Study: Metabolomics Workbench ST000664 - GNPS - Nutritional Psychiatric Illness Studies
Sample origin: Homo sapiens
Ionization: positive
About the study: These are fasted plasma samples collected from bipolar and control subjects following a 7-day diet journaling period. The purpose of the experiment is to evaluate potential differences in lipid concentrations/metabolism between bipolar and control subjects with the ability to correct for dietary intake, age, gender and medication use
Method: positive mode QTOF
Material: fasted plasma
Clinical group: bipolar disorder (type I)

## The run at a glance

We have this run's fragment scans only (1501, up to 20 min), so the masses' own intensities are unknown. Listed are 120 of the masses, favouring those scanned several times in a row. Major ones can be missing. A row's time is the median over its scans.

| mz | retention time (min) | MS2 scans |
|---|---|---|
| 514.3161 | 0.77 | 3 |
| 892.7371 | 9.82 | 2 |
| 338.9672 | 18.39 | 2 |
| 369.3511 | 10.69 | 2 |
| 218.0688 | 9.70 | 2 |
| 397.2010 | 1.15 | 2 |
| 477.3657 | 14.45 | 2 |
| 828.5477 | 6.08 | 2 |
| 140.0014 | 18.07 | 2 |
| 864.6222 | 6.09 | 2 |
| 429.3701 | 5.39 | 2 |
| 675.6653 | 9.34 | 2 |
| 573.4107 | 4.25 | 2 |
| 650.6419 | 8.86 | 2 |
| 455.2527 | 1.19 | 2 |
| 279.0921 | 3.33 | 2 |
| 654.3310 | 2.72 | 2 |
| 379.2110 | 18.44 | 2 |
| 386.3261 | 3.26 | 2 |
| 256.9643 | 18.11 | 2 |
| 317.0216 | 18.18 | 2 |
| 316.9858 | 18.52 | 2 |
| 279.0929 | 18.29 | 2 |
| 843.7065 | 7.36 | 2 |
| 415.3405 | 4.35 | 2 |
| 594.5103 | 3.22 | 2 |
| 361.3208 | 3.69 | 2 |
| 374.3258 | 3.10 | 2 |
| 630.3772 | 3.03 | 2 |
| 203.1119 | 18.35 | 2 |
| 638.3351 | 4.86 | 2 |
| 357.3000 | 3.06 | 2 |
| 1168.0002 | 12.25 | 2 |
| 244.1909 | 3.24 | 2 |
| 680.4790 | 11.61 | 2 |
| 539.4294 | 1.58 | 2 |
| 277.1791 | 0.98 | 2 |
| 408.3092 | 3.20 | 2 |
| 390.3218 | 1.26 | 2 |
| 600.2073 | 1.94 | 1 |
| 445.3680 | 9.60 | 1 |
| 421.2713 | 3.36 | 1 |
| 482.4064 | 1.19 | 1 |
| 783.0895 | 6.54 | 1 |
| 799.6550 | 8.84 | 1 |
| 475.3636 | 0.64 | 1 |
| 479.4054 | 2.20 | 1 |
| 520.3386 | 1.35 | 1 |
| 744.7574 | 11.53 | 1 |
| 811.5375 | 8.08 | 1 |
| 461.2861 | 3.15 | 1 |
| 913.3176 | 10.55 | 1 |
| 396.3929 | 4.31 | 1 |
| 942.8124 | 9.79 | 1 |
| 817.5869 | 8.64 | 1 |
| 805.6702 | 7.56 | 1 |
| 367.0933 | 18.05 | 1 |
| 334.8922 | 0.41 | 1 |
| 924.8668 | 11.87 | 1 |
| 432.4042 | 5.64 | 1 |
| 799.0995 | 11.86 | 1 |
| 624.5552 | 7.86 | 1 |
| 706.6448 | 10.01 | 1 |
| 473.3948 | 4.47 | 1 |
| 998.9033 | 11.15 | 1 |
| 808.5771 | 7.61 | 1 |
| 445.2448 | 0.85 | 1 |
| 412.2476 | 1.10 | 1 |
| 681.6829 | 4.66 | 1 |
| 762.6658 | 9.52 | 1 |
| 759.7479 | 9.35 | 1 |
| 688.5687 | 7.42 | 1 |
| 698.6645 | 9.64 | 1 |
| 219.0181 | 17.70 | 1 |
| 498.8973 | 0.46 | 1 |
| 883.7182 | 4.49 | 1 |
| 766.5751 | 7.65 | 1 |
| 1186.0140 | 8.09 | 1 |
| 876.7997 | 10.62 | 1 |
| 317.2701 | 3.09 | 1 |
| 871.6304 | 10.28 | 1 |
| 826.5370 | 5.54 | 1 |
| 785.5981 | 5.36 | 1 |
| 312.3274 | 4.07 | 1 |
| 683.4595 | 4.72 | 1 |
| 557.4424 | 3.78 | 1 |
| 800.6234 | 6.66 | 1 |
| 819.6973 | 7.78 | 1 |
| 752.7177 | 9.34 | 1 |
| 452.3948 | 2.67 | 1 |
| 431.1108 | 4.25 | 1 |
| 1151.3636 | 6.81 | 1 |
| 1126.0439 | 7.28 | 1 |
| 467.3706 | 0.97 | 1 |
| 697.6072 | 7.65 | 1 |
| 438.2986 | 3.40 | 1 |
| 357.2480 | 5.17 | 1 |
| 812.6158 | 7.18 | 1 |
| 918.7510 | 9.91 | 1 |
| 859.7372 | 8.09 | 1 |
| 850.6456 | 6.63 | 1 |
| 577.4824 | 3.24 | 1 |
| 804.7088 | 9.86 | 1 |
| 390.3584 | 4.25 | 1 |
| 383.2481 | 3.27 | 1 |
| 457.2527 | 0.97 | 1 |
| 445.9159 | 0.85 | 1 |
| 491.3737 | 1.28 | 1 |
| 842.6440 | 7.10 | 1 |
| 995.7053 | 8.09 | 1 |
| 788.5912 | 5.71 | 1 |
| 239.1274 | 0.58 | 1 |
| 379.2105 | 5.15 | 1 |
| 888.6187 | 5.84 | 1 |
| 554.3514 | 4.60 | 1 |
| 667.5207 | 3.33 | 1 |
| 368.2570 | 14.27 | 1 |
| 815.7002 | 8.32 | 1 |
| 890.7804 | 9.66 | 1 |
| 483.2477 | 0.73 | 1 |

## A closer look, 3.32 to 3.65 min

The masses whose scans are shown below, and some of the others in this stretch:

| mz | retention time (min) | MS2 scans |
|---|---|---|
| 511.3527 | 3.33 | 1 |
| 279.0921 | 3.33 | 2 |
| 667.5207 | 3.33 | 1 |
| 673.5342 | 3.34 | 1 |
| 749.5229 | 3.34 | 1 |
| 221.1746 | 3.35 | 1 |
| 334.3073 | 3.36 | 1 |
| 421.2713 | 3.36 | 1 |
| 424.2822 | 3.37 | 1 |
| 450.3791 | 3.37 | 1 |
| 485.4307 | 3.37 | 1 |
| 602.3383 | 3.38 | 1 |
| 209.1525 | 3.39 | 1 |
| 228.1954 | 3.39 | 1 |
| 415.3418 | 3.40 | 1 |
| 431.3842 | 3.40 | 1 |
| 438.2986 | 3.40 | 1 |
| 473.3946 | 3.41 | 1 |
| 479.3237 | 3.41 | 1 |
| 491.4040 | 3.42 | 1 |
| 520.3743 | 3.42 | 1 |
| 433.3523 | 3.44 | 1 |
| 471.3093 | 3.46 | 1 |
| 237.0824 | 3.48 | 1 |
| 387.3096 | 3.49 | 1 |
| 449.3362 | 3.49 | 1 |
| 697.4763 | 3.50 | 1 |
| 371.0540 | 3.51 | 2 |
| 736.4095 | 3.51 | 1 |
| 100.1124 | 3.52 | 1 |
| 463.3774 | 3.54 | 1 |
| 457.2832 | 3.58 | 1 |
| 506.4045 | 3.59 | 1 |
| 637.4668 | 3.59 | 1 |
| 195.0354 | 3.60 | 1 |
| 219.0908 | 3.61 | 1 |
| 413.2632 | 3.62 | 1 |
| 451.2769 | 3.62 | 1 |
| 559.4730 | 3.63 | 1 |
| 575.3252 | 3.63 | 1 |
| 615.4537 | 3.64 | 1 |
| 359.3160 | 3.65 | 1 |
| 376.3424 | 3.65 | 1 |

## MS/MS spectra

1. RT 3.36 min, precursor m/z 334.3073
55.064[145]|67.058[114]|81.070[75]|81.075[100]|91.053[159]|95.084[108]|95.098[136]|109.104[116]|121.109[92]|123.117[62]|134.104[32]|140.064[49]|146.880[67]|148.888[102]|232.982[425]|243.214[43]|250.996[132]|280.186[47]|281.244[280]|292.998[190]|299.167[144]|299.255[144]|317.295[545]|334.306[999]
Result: Low-mass fragments fit 123.117 C9H15+, 81.070 C6H9+. Formula: undetermined. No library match.

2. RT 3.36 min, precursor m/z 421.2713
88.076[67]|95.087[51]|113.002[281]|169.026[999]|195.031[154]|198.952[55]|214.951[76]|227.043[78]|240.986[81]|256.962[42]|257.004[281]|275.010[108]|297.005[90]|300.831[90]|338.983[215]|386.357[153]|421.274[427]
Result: Low-mass fragments fit 95.087 C7H11+, 88.076 C4H10NO+. Formula: undetermined. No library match.

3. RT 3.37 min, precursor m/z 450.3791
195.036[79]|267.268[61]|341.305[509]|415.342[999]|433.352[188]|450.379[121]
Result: [M+NH4]+ of C24H48O6; a weak lead is 3-(2,3-Dihydroxypropoxy)-2-hydroxypropyl stearate, CCCCCCCCCCCCCCCCCC(=O)OCC(O)COCC(O)CO or something close to it.
Peaks: 450.379 = precursor; 433.352 = C24H49O6+ (NH3 lost); 415.342 = C24H47O5+ (H2O + NH3 lost); 341.305 = C21H41O3+

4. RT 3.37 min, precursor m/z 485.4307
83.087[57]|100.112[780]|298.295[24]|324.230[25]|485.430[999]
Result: Low-mass fragments fit 100.112 C6H14N+, 83.087 C6H11+. Ranked ion formulas (unconfirmed): C28H57N2O4+ 0.41. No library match.

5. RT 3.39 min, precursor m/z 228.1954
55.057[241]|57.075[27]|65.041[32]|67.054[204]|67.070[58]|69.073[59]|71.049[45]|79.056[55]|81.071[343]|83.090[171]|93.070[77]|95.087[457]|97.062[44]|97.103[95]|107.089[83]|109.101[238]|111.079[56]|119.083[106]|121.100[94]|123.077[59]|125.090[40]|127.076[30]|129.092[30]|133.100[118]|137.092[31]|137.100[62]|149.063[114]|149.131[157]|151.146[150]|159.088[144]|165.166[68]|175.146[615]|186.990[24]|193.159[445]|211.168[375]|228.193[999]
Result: Precursor loses H2O + NH3 to 193.159. Low-mass fragments fit 109.101 C8H13+, 95.087 C7H11+, 81.071 C6H9+, 67.054 C5H7+. Formula: undetermined. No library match.

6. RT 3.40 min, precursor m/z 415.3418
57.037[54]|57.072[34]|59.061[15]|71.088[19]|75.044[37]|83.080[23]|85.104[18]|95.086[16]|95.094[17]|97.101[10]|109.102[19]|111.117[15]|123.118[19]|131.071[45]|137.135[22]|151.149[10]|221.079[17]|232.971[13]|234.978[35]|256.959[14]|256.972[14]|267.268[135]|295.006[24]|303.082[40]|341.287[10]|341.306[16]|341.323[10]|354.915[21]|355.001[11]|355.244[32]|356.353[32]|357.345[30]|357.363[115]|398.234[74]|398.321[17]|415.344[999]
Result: Ion formula probably C24H47O5+. This scan alone may not settle the call.

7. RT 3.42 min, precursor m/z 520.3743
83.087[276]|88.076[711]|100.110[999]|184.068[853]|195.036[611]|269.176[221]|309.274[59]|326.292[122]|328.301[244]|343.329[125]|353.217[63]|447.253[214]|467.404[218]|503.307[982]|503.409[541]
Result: Ion formula probably C27H55NO6P+.

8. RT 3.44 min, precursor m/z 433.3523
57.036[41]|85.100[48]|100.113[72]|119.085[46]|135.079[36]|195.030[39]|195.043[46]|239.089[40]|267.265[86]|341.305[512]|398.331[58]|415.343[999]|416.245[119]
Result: Appears at about the same time as scan 3, and the two masses fit one molecule, C24H48O6, as [M+NH4]+ there and [M+H]+ here. Without that clue: Precursor loses H2O to 415.343. Ranked ion formulas (unconfirmed): C24H49O6+ 0.66; C25H45N4O2+ 0.32. Top candidate: [M+H]+ of C24H48O6. Under C24H49O6+: peaks explained: 415.343 C24H47O5+, 341.305 C21H41O3+, 119.085 C9H11+, 85.100 C6H13+. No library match.

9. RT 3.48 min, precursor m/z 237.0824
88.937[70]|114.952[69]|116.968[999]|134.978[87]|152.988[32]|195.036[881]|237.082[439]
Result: Likely inorganic or metal-containing ion.

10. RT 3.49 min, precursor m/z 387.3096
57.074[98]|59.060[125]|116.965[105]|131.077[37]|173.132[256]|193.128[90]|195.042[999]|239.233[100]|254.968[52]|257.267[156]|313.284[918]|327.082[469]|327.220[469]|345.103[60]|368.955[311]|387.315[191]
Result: Ion formula probably C22H43O5+. This scan alone may not settle the call. Much of the strong signal is not assigned to this ion.

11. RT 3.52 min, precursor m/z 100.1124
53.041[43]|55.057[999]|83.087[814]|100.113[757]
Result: Composition C6H14N+; not identified further.

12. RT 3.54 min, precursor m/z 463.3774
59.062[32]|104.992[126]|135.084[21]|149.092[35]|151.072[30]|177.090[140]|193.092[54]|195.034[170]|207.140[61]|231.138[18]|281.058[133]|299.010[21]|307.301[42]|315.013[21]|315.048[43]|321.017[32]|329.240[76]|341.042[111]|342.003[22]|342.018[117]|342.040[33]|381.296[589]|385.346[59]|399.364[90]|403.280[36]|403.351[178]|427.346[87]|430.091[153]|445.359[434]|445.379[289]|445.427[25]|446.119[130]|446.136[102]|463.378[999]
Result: Composition C29H51O4+; not identified further. This scan alone may not settle the call. Much of the strong signal is not assigned to this ion.

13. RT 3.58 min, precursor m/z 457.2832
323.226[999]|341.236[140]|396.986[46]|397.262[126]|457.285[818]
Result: Precursor loses C2H4O2 to 397.262. Ranked ion formulas (unconfirmed): C30H37N2O2+ 0.09. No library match.

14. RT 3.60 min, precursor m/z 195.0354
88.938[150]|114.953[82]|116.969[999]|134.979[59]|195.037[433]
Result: Likely inorganic or metal-containing ion.

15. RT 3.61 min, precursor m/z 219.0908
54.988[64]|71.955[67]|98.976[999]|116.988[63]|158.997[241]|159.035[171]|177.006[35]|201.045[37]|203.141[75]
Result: Likely metal adduct ion.

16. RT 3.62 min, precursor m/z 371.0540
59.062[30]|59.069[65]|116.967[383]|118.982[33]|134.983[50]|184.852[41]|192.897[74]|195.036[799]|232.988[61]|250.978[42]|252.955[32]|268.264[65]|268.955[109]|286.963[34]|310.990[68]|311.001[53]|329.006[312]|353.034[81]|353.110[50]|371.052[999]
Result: Likely metal adduct ion.

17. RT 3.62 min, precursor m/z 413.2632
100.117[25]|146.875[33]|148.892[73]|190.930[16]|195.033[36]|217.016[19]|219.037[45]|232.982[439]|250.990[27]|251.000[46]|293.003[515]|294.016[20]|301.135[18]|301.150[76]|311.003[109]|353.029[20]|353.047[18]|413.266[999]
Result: Ion formula probably C24H38NaO4+. Much of the strong signal is not assigned to this ion.

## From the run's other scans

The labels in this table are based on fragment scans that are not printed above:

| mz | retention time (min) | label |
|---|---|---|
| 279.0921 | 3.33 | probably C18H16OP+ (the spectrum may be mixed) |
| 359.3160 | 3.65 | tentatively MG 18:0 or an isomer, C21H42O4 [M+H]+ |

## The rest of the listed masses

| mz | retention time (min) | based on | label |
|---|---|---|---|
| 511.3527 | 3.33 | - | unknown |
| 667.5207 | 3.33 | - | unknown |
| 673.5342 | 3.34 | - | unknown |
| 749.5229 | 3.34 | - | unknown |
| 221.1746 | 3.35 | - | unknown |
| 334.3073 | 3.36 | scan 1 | unknown |
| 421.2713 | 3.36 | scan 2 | unknown |
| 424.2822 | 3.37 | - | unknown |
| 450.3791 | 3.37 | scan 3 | tentatively 3-(2,3-Dihydroxypropoxy)-2-hydroxypropyl stearate or an isomer, C24H48O6 [M+NH4]+, usually a lab contaminant |
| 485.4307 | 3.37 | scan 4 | unknown |
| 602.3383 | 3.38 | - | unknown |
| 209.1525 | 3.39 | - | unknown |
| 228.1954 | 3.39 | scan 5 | unknown |
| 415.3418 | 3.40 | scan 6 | tentatively C24H47O5+ |
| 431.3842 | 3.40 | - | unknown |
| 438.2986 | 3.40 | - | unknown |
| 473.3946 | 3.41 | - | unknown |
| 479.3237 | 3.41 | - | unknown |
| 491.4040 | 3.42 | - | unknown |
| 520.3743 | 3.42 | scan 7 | tentatively C27H55NO6P+ |
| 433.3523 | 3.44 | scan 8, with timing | probably [M+H]+ of the molecule that gives 450.3791 (C24H48O6), usually a lab contaminant |
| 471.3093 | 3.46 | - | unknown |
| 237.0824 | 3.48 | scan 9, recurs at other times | probably an inorganic or metal-containing ion (perhaps background, or a peak's tail) |
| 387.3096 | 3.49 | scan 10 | tentatively C22H43O5+ (the spectrum may be mixed) |
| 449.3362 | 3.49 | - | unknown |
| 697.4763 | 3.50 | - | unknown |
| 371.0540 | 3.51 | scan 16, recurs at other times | probably a metal adduct ion (perhaps background, or a peak's tail) |
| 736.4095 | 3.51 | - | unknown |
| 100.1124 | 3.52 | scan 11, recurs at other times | probably C6H14N+ (perhaps background, or a peak's tail) |
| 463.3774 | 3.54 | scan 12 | probably C29H51O4+ (the spectrum may be mixed) |
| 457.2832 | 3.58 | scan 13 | unknown |
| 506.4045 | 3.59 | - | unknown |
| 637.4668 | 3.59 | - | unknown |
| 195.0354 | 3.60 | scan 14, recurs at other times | probably an inorganic or metal-containing ion (perhaps background, or a peak's tail) |
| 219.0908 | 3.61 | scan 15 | probably a metal adduct ion |
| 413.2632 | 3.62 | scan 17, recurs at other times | tentatively C24H38NaO4+ (the spectrum may be mixed) (perhaps background, or a peak's tail) |
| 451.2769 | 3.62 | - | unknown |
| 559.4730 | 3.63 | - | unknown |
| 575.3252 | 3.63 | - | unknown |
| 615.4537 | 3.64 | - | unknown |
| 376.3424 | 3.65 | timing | probably [M+NH4]+ of the molecule that gives 359.3160 (tentatively MG 18:0 or an isomer) |

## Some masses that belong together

- At 3.37 min, 2 masses probably come from one molecule, tentatively 3-(2,3-Dihydroxypropoxy)-2-hydroxypropyl stearate or an isomer (C24H48O6), usually a lab contaminant: 450.3791 [M+NH4]+ and 433.3523 [M+H]+.
- At 3.65 min, 2 masses probably come from one molecule, tentatively MG 18:0 or an isomer (C21H42O4): 359.3160 [M+H]+ and 376.3424 [M+NH4]+.